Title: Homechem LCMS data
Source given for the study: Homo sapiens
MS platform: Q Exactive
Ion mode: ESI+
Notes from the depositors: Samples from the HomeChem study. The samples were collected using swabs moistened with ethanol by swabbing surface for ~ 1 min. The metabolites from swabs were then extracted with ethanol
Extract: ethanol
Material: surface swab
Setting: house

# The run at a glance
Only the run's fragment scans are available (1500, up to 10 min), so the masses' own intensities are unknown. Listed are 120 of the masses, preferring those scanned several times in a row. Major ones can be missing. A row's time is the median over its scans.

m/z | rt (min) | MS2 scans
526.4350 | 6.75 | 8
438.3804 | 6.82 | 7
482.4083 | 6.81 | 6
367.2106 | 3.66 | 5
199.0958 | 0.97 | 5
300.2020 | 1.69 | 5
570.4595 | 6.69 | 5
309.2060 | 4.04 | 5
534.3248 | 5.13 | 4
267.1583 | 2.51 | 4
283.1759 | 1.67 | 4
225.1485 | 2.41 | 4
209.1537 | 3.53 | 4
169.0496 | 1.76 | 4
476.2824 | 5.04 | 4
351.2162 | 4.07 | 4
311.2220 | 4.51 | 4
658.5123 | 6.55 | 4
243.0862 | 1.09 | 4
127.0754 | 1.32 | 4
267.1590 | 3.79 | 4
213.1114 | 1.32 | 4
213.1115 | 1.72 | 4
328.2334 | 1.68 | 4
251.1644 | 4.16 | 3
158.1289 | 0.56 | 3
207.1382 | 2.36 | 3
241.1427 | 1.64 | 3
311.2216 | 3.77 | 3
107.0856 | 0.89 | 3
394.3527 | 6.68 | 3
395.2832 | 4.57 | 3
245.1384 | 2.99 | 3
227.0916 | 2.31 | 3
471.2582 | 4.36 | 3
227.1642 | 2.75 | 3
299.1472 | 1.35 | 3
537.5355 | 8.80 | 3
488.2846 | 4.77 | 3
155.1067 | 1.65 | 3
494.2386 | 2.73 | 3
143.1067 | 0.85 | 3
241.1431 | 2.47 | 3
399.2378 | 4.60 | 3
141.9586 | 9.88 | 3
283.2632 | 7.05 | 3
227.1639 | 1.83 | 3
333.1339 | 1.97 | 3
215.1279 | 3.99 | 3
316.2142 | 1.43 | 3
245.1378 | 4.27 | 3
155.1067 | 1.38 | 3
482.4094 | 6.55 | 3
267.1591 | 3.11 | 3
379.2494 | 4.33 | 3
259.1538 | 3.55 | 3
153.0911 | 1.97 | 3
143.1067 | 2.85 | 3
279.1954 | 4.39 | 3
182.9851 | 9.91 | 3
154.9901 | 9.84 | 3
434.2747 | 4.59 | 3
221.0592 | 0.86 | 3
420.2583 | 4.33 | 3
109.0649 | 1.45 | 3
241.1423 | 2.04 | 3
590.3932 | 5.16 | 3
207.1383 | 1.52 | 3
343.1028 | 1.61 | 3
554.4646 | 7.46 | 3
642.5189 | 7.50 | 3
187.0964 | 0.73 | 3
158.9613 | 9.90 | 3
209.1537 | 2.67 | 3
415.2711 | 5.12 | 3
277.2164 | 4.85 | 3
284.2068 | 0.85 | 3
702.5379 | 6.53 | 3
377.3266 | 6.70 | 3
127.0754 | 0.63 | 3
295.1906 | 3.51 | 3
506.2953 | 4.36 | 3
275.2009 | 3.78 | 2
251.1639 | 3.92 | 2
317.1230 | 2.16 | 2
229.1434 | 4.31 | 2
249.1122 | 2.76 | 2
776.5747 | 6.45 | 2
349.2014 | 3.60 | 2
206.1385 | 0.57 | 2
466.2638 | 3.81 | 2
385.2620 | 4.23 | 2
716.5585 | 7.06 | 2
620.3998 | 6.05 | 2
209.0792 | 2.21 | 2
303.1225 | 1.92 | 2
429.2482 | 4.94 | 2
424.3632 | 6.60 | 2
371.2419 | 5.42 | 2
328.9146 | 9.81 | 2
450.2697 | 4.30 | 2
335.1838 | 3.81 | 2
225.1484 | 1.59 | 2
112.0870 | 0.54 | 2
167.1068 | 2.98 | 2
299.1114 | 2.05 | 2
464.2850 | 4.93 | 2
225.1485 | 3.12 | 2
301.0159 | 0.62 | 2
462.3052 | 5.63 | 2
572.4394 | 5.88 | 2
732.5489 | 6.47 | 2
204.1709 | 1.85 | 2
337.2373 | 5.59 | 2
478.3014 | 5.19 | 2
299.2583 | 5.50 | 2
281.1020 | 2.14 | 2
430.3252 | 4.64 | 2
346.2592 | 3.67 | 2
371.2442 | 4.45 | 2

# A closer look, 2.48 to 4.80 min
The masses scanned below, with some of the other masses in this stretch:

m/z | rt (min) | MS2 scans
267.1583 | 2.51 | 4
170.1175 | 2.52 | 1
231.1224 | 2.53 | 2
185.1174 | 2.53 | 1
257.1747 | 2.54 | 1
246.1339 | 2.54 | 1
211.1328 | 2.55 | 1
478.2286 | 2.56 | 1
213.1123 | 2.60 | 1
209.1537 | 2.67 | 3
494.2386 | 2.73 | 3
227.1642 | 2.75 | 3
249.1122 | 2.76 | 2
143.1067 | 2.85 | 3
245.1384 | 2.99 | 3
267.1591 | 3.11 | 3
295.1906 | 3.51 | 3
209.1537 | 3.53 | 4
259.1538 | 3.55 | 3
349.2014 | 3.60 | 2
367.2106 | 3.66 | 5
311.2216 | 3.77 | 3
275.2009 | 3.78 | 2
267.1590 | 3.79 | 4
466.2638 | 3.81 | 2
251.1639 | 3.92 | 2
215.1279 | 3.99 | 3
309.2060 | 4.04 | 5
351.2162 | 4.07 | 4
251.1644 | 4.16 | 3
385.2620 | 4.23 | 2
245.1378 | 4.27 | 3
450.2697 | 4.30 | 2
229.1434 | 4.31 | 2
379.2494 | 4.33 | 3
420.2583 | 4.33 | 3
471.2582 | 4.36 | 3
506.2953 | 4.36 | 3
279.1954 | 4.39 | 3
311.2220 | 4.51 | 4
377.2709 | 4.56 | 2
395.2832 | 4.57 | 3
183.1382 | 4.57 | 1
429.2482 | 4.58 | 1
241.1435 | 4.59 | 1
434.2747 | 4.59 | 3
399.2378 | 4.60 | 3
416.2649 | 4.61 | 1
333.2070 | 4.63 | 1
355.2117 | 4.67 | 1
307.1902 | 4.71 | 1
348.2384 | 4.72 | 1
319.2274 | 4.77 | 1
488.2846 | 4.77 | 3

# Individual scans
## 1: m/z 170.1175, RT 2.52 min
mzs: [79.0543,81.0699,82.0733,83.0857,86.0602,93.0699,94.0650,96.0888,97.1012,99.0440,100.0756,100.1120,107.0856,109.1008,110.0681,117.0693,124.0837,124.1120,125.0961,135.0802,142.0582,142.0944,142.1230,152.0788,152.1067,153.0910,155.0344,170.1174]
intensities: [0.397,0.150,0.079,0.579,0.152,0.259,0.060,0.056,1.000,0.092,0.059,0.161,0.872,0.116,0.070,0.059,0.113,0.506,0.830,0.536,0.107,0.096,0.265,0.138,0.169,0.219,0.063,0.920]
Ion formula C9H16NO2+; adduct and structure open.
Fragment ions:
  170.1174: C9H16NO2+ precursor
  153.0910: C9H13O2+ loss of NH3
  152.1067: C9H14NO+ loss of H2O
  142.1230: C8H16NO+ loss of CO
  124.1120: C8H14N+ loss of CH2O2
  117.0693: C9H9+ loss of 2 H2O + NH3
  109.1008: C8H13+ loss of CH3NO2
  107.0856: C8H11+ loss of CH5NO2
  100.1120: C6H14N+ loss of C3H2O2
  100.0756: C5H10NO+ loss of C4H6O
  99.0440: C5H7O2+ loss of C4H9N
  97.1012: C7H13+ loss of C2H3NO2
  94.0650: C6H8N+ loss of C3H8O2
  93.0699: C7H9+ loss of C2H7NO2
  86.0602: C4H8NO+ loss of C5H8O
  83.0857: C6H11+ loss of C3H5NO2
  81.0699: C6H9+ loss of C3H7NO2
  79.0543: C6H7+ loss of C3H9NO2
Structure candidates for C9H17NO3 [M+H-H2O]+, most likely first:
  9-amino-9-oxononanoic acid, NC(=O)CCCCCCCC(=O)O (0.10)
  none of these (0.90)

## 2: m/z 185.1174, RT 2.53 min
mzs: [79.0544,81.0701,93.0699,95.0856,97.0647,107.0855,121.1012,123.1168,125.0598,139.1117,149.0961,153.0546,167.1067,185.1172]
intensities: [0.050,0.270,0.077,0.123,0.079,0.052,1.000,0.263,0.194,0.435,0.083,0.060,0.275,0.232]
Ion formula C10H17O3+; adduct and structure open.
Fragment ions:
  185.1172: C10H17O3+ precursor
  167.1067: C10H15O2+ loss of H2O
  149.0961: C10H13O+ loss of 2 H2O
  139.1117: C9H15O+ loss of CH2O2
  125.0598: C7H9O2+ loss of C3H8O
  123.1168: C9H15+ loss of CH2O3
  121.1012: C9H13+ loss of CH2O2 + H2O
  107.0855: C8H11+ loss of C2H6O3
  97.0647: C6H9O+ loss of C4H8O2
  95.0856: C7H11+ loss of C3H6O3
  93.0699: C7H9+ loss of C3H8O3
  81.0701: C6H9+
  79.0544: C6H7+

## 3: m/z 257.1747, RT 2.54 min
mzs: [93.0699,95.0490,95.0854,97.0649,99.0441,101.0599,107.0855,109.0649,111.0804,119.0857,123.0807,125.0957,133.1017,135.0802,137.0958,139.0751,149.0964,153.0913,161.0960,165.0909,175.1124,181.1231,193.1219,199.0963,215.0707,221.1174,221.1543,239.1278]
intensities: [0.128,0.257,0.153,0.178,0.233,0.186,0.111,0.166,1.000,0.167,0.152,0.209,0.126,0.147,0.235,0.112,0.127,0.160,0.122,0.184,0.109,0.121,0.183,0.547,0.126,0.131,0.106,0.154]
Ion formula C14H25O4+; adduct and structure open.
Fragment ions:
  221.1543: C14H21O2+ loss of 2 H2O
  199.0963: C10H15O4+ loss of C4H10
  193.1219: C12H17O2+
  181.1231: C11H17O2+ loss of C3H8O2
  175.1124: C12H15O+
  161.0960: C11H13O+
  153.0913: C9H13O2+
  139.0751: C8H11O2+
  137.0958: C9H13O+
  133.1017: C10H13+
  123.0807: C8H11O+
  119.0857: C9H11+
  111.0804: C7H11O+
  109.0649: C7H9O+
  107.0855: C8H11+
  101.0599: C5H9O2+
  99.0441: C5H7O2+
  97.0649: C6H9O+
  95.0854: C7H11+
  95.0490: C6H7O+
  93.0699: C7H9+

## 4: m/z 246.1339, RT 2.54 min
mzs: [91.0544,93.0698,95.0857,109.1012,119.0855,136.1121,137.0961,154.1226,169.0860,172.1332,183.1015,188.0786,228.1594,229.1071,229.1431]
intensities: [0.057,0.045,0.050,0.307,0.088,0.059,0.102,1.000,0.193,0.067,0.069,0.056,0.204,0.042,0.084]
Ion formula C11H20NO5+; adduct and structure open.
Fragment ions:
  229.1071: C11H17O5+ loss of NH3
  183.1015: C10H15O3+ loss of CH5NO2
  172.1332: C9H18NO2+ loss of C2H2O3
  169.0860: C9H13O3+ loss of C2H7NO2
  154.1226: C9H16NO+ loss of C2H4O4
  137.0961: C9H13O+
  119.0855: C9H11+
  109.1012: C8H13+
  95.0857: C7H11+
  93.0698: C7H9+
  91.0544: C7H7+

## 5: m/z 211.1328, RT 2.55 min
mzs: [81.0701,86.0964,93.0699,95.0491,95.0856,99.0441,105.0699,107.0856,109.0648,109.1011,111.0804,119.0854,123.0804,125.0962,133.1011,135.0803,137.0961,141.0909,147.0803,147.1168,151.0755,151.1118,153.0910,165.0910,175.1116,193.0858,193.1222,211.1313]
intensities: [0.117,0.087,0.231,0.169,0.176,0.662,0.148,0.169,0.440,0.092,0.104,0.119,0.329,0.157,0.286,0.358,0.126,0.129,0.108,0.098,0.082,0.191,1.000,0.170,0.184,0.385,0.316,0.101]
Ion formula C12H19O3+; adduct and structure open.
Fragment ions:
  211.1313: C12H19O3+ precursor
  193.1222: C12H17O2+ loss of H2O
  175.1116: C12H15O+ loss of 2 H2O
  165.0910: C10H13O2+ loss of C2H6O
  153.0910: C9H13O2+ loss of C3H6O
  151.1118: C10H15O+ loss of C2H4O2
  151.0755: C9H11O2+ loss of C3H8O
  147.1168: C11H15+ loss of CH2O2 + H2O
  147.0803: C10H11O+
  141.0909: C8H13O2+ loss of C4H6O
  137.0961: C9H13O+ loss of C3H6O2
  133.1011: C10H13+ loss of C2H6O3
  123.0804: C8H11O+ loss of C4H8O2
  119.0854: C9H11+ loss of C3H8O3
  111.0804: C7H11O+
  109.1011: C8H13+
  109.0648: C7H9O+
  107.0856: C8H11+
  105.0699: C8H9+
  99.0441: C5H7O2+
  95.0856: C7H11+
  95.0491: C6H7O+
  93.0699: C7H9+
  81.0701: C6H9+

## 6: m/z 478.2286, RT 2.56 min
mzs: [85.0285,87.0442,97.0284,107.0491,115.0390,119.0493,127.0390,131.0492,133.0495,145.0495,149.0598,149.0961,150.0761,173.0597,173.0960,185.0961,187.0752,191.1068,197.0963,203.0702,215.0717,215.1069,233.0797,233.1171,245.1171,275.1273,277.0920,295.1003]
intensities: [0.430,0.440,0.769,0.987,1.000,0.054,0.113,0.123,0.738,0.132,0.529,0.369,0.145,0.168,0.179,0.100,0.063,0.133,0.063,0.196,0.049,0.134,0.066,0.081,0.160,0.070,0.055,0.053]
Level 2: C21H32O11 | [M+NH4]+ | CC(CCc1ccc(O)cc1)OC1OC(COC2OCC(O)(CO)C2O)C(O)C(O)C1O Stereochemistry is not determined.
Fragment ions:
  277.0920: C11H17O8+
  245.1171: C15H17O3+
  233.1171: C14H17O3+
  215.1069: C14H15O2+
  203.0702: C12H11O3+
  197.0963: C14H13O+
  191.1068: C12H15O2+
  187.0752: C12H11O2+
  185.0961: C13H13O+
  173.0960: C12H13O+
  173.0597: C11H9O2+
  150.0761: C5H12NO4+
  149.0961: C10H13O+
  149.0598: C9H9O2+
  145.0495: C6H9O4+
  133.0495: C5H9O4+
  131.0492: C9H7O+
  127.0390: C6H7O3+
  115.0390: C5H7O3+
  107.0491: C7H7O+
  97.0284: C5H5O2+
  87.0442: C4H7O2+
  85.0285: C4H5O2+

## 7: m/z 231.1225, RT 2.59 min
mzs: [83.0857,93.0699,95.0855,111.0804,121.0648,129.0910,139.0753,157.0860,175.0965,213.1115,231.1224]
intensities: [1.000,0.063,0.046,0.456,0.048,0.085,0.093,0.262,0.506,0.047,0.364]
Ion formula C11H19O5+; adduct and structure open.
Fragment ions:
  231.1224: C11H19O5+ precursor
  213.1115: C11H17O4+ loss of H2O
  175.0965: C8H15O4+ loss of C3H4O
  157.0860: C8H13O3+ loss of C3H6O2
  139.0753: C8H11O2+ loss of C3H8O3
  129.0910: C7H13O2+
  121.0648: C8H9O+
  111.0804: C7H11O+
  95.0855: C7H11+
  93.0699: C7H9+
  83.0857: C6H11+
Structure candidates for C11H18O5 [M+H]+, most likely first:
  8-(oxiran-2-ylmethoxy)-8-oxooctanoic acid, O=C(O)CCCCCCC(=O)OCC1CO1 (0.24)
  O=C1CCCCCCC(=O)OC(CO)CO1 (in silico) (0.03)
  none of these (0.73)

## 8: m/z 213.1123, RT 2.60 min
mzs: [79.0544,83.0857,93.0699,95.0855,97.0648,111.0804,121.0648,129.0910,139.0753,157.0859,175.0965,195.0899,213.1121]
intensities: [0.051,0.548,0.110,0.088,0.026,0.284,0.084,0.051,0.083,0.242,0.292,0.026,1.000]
Ion formula C11H17O4+; adduct and structure open.
Fragment ions:
  213.1121: C11H17O4+ precursor
  175.0965: C8H15O4+ loss of C3H2
  157.0859: C8H13O3+ loss of C3H4O
  139.0753: C8H11O2+ loss of C3H6O2
  129.0910: C7H13O2+ loss of C4H4O2
  121.0648: C8H9O+ loss of C3H8O3
  111.0804: C7H11O+
  97.0648: C6H9O+
  95.0855: C7H11+
  93.0699: C7H9+
  83.0857: C6H11+
  79.0544: C6H7+

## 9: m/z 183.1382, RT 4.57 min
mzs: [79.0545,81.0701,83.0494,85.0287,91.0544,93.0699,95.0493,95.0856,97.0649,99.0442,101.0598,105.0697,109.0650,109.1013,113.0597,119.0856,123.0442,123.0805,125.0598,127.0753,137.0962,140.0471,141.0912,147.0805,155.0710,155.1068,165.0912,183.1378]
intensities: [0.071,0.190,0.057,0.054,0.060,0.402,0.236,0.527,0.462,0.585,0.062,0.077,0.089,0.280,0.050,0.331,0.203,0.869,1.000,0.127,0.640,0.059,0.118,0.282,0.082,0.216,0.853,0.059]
Ion formula C11H19O2+; adduct and structure open.
Fragment ions:
  183.1378: C11H19O2+ precursor
  155.1068: C9H15O2+ loss of C2H4
  141.0912: C8H13O2+ loss of C3H6
  137.0962: C9H13O+ loss of C2H6O
  127.0753: C7H11O2+ loss of C4H8
  125.0598: C7H9O2+ loss of C4H10
  123.0805: C8H11O+ loss of C3H8O
  119.0856: C9H11+
  113.0597: C6H9O2+ loss of C5H10
  109.1013: C8H13+ loss of C3H6O2
  109.0650: C7H9O+ loss of C4H10O
  105.0697: C8H9+
  101.0598: C5H9O2+ loss of C6H10
  99.0442: C5H7O2+ loss of C6H12
  97.0649: C6H9O+ loss of C5H10O
  95.0856: C7H11+ loss of C4H8O2
  95.0493: C6H7O+ loss of C5H12O
  93.0699: C7H9+ loss of C4H10O2
  91.0544: C7H7+
  85.0287: C4H5O2+ loss of C7H14
  83.0494: C5H7O+
  81.0701: C6H9+
  79.0545: C6H7+

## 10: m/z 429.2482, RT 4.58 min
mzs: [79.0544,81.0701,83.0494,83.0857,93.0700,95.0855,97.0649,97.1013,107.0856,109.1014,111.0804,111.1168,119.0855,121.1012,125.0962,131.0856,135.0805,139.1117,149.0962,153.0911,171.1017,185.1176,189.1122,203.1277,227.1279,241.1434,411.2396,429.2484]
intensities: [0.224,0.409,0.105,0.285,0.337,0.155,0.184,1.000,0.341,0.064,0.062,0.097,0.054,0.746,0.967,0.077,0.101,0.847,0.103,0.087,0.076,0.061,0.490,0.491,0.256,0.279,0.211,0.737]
Ion formula C22H37O8+; adduct and structure open.
Fragment ions:
  429.2484: C22H37O8+ precursor
  241.1434: C13H21O4+
  227.1279: C12H19O4+
  203.1277: C10H19O4+
  189.1122: C9H17O4+
  185.1176: C10H17O3+
  171.1017: C9H15O3+
  153.0911: C9H13O2+
  149.0962: C10H13O+
  139.1117: C9H15O+
  131.0856: C10H11+
  121.1012: C9H13+
  119.0855: C9H11+
  111.1168: C8H15+
  111.0804: C7H11O+
  109.1014: C8H13+
  107.0856: C8H11+
  97.1013: C7H13+
  97.0649: C6H9O+
  95.0855: C7H11+
  93.0700: C7H9+
  83.0857: C6H11+
  83.0494: C5H7O+
  81.0701: C6H9+
  79.0544: C6H7+

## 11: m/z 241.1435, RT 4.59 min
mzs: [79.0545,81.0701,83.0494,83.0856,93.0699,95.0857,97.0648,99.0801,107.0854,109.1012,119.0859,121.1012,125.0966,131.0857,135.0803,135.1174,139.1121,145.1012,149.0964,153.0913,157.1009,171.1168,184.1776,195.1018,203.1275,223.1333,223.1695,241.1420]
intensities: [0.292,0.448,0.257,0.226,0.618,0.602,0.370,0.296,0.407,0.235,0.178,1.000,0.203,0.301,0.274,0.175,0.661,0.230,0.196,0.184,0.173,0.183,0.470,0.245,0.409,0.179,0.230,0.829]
Ion formula C13H21O4+; adduct and structure open.
Fragment ions:
  241.1420: C13H21O4+ precursor
  223.1333: C13H19O3+ loss of H2O
  203.1275: C10H19O4+ loss of C3H2
  195.1018: C11H15O3+ loss of C2H6O
  157.1009: C12H13+
  153.0913: C9H13O2+ loss of C4H8O2
  149.0964: C10H13O+ loss of C3H8O3
  145.1012: C11H13+
  139.1121: C9H15O+
  135.1174: C10H15+
  131.0857: C10H11+
  121.1012: C9H13+
  119.0859: C9H11+
  109.1012: C8H13+
  107.0854: C8H11+
  99.0801: C6H11O+
  97.0648: C6H9O+
  95.0857: C7H11+
  93.0699: C7H9+
  83.0856: C6H11+
  83.0494: C5H7O+
  81.0701: C6H9+
  79.0545: C6H7+

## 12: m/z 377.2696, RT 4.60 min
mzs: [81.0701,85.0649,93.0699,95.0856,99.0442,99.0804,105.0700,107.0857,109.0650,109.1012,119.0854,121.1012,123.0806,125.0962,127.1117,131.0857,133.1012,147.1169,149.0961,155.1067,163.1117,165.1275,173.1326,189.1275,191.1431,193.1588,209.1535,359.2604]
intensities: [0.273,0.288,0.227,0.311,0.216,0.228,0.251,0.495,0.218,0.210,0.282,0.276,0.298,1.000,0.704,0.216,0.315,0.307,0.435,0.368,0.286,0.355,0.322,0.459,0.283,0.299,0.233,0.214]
Precursor ion composition C23H37O4+; no structure assigned.
Fragment ions:
  209.1535: C13H21O2+
  193.1588: C13H21O+
  191.1431: C13H19O+
  189.1275: C13H17O+
  173.1326: C13H17+
  165.1275: C11H17O+
  163.1117: C11H15O+
  155.1067: C9H15O2+
  149.0961: C10H13O+
  147.1169: C11H15+
  133.1012: C10H13+
  131.0857: C10H11+
  127.1117: C8H15O+
  123.0806: C8H11O+
  121.1012: C9H13+
  119.0854: C9H11+
  109.1012: C8H13+
  109.0650: C7H9O+
  107.0857: C8H11+
  105.0700: C8H9+
  99.0804: C6H11O+
  99.0442: C5H7O2+
  95.0856: C7H11+
  93.0699: C7H9+
  85.0649: C5H9O+
  81.0701: C6H9+

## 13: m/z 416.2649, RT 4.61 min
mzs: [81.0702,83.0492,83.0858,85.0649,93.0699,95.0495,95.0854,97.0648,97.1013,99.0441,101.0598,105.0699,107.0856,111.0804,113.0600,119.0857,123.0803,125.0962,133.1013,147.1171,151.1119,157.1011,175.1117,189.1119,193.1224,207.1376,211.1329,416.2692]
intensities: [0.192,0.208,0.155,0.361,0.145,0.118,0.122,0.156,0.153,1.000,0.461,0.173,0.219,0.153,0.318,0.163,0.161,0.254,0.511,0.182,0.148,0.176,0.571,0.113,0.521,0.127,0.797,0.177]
Ion C21H38NO7+, likely [M+NH4]+ of C21H34O7; structure open.
Fragment ions:
  416.2692: C21H38NO7+ precursor
  211.1329: C12H19O3+
  207.1376: C13H19O2+
  193.1224: C12H17O2+
  189.1119: C9H17O4+
  175.1117: C12H15O+
  157.1011: C12H13+
  151.1119: C10H15O+
  147.1171: C11H15+
  133.1013: C10H13+
  123.0803: C8H11O+
  119.0857: C9H11+
  113.0600: C6H9O2+
  111.0804: C7H11O+
  107.0856: C8H11+
  105.0699: C8H9+
  101.0598: C5H9O2+
  99.0441: C5H7O2+
  97.1013: C7H13+
  97.0648: C6H9O+
  95.0854: C7H11+
  95.0495: C6H7O+
  93.0699: C7H9+
  85.0649: C5H9O+
  83.0858: C6H11+
  83.0492: C5H7O+
  81.0702: C6H9+

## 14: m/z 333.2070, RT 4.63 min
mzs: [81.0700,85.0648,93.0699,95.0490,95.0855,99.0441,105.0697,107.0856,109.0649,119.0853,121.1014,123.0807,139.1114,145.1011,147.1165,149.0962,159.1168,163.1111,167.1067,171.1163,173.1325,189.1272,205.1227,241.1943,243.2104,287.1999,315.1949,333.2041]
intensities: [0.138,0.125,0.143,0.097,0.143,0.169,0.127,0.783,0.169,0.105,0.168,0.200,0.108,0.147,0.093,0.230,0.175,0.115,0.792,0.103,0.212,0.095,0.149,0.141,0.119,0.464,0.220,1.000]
Ion formula C20H29O4+; adduct and structure open.
Fragment ions:
  333.2041: C20H29O4+ precursor
  315.1949: C20H27O3+ loss of H2O
  287.1999: C19H27O2+ loss of CH2O2
  243.2104: C18H27+ loss of C2H2O4
  241.1943: C18H25+ loss of C2H4O4
  205.1227: C13H17O2+
  189.1272: C13H17O+
  173.1325: C13H17+
  171.1163: C13H15+
  167.1067: C10H15O2+
  163.1111: C11H15O+
  159.1168: C12H15+
  149.0962: C10H13O+
  147.1165: C11H15+
  145.1011: C11H13+
  139.1114: C9H15O+
  123.0807: C8H11O+
  121.1014: C9H13+
  119.0853: C9H11+
  109.0649: C7H9O+
  107.0856: C8H11+
  105.0697: C8H9+
  99.0441: C5H7O2+
  95.0855: C7H11+
  95.0490: C6H7O+
  93.0699: C7H9+
  85.0648: C5H9O+
  81.0700: C6H9+

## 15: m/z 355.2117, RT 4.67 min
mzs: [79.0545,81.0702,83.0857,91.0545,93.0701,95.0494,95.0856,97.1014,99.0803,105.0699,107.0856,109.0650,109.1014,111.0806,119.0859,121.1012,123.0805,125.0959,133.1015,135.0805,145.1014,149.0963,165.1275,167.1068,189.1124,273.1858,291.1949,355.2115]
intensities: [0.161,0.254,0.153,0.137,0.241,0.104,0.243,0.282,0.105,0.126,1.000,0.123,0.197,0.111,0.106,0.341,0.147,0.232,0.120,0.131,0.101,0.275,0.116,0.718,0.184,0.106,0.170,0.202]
Ion formula C19H31O6+; adduct and structure open.
Fragment ions:
  355.2115: C19H31O6+ precursor
  291.1949: C18H27O3+ loss of CH2O2 + H2O
  273.1858: C18H25O2+
  189.1124: C9H17O4+
  167.1068: C10H15O2+
  165.1275: C11H17O+
  149.0963: C10H13O+
  145.1014: C11H13+
  133.1015: C10H13+
  123.0805: C8H11O+
  121.1012: C9H13+
  119.0859: C9H11+
  111.0806: C7H11O+
  109.1014: C8H13+
  109.0650: C7H9O+
  107.0856: C8H11+
  105.0699: C8H9+
  99.0803: C6H11O+
  97.1014: C7H13+
  95.0856: C7H11+
  95.0494: C6H7O+
  93.0701: C7H9+
  91.0545: C7H7+
  83.0857: C6H11+
  81.0702: C6H9+
  79.0545: C6H7+

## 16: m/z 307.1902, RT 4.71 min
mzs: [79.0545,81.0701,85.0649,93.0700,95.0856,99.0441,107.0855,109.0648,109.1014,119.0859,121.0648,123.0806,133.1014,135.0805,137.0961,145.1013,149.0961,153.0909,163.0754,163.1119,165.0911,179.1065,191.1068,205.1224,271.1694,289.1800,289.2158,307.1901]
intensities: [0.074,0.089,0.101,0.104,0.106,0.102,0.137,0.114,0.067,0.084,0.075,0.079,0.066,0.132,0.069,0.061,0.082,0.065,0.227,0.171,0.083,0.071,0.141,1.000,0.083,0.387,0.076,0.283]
Ion formula C18H27O4+; adduct and structure open.
Fragment ions:
  307.1901: C18H27O4+ precursor
  289.1800: C18H25O3+ loss of H2O
  271.1694: C18H23O2+ loss of 2 H2O
  205.1224: C13H17O2+
  191.1068: C12H15O2+
  179.1065: C11H15O2+
  165.0911: C10H13O2+
  163.1119: C11H15O+
  163.0754: C10H11O2+
  153.0909: C9H13O2+
  149.0961: C10H13O+
  145.1013: C11H13+
  137.0961: C9H13O+
  133.1014: C10H13+
  123.0806: C8H11O+
  121.0648: C8H9O+
  119.0859: C9H11+
  109.1014: C8H13+
  109.0648: C7H9O+
  107.0855: C8H11+
  99.0441: C5H7O2+
  95.0856: C7H11+
  93.0700: C7H9+
  85.0649: C5H9O+
  81.0701: C6H9+
  79.0545: C6H7+

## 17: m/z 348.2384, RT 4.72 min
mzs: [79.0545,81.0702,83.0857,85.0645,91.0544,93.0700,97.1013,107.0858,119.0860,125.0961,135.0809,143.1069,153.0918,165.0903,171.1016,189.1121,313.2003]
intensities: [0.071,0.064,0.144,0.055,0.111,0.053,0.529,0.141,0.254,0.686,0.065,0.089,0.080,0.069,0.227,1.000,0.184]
Ion formula C17H34NO6+; adduct and structure open.
Fragment ions:
  313.2003: C17H29O5+ loss of H2O + NH3
  189.1121: C9H17O4+
  171.1016: C9H15O3+
  165.0903: C10H13O2+
  153.0918: C9H13O2+
  143.1069: C8H15O2+
  119.0860: C9H11+
  107.0858: C8H11+
  97.1013: C7H13+
  93.0700: C7H9+
  91.0544: C7H7+
  85.0645: C5H9O+
  83.0857: C6H11+
  81.0702: C6H9+
  79.0545: C6H7+

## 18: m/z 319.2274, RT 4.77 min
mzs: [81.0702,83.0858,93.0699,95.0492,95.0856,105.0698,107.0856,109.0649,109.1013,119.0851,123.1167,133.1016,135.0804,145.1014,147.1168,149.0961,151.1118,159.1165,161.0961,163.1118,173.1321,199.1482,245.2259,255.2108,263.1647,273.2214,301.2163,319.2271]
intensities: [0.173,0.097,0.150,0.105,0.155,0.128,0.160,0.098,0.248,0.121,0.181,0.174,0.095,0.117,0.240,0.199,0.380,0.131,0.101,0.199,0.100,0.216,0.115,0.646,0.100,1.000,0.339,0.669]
Ion formula C20H31O3+; adduct and structure open.
Fragment ions:
  319.2271: C20H31O3+ precursor
  301.2163: C20H29O2+ loss of H2O
  273.2214: C19H29O+ loss of CH2O2
  263.1647: C16H23O3+ loss of C4H8
  255.2108: C19H27+ loss of CH2O2 + H2O
  245.2259: C18H29+ loss of C2H2O3
  199.1482: C15H19+
  173.1321: C13H17+
  163.1118: C11H15O+
  161.0961: C11H13O+
  159.1165: C12H15+
  151.1118: C10H15O+
  149.0961: C10H13O+
  147.1168: C11H15+
  145.1014: C11H13+
  133.1016: C10H13+
  123.1167: C9H15+
  119.0851: C9H11+
  109.1013: C8H13+
  109.0649: C7H9O+
  107.0856: C8H11+
  105.0698: C8H9+
  95.0856: C7H11+
  95.0492: C6H7O+
  93.0699: C7H9+
  83.0858: C6H11+
  81.0702: C6H9+

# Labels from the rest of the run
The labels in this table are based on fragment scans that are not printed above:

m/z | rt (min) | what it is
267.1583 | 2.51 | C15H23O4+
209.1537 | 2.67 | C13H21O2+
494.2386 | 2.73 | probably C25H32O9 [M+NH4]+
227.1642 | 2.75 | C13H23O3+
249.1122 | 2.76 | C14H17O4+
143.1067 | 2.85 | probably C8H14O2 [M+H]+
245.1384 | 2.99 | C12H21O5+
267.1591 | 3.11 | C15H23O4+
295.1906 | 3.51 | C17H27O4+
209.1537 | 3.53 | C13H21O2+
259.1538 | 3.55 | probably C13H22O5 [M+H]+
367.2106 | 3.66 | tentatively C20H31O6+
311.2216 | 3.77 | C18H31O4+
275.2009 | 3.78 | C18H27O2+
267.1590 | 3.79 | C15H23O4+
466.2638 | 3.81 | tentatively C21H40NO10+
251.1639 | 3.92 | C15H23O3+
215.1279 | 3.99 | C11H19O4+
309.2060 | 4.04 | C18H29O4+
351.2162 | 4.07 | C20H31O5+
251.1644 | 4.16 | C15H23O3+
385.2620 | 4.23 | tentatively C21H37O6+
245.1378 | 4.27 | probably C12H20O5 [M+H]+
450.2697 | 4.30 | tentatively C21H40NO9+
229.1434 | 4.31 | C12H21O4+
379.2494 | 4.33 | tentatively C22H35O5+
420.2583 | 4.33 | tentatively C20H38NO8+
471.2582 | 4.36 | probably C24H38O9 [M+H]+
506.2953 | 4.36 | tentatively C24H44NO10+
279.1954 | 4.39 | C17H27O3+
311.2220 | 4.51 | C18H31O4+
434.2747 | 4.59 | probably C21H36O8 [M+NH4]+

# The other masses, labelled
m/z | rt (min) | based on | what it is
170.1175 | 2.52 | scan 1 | C9H16NO2+
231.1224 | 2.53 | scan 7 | C11H19O5+
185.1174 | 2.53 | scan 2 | C10H17O3+
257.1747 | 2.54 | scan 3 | C14H25O4+
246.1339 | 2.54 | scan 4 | C11H20NO5+
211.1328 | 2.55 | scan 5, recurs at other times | C12H19O3+ (perhaps background, or a peak's tail)
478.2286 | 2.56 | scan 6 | putatively CC(CCc1ccc(O)cc1)OC1OC(COC2OCC(O)(CO)C2O)C(O)C(O)C1O or an isomer, C21H32O11 [M+NH4]+
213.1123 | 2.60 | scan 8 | C11H17O4+
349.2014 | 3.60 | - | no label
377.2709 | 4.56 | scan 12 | C23H37O4+
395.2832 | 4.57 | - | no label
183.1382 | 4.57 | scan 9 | C11H19O2+
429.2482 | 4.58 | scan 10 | C22H37O8+
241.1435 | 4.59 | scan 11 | C13H21O4+
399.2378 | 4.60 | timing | probably [M+H-H2O]+ of the molecule that gives 434.2747 (C21H36O8)
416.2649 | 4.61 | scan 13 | probably C21H34O7 [M+NH4]+
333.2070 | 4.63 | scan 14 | C20H29O4+
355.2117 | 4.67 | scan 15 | C19H31O6+
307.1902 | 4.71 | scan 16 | C18H27O4+
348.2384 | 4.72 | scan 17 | C17H34NO6+
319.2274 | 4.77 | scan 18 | C20H31O3+
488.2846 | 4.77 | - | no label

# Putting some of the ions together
- At 4.59 min, 2 masses probably come from one molecule, C21H36O8: 434.2747 [M+NH4]+ and 399.2378 [M+H-H2O]+.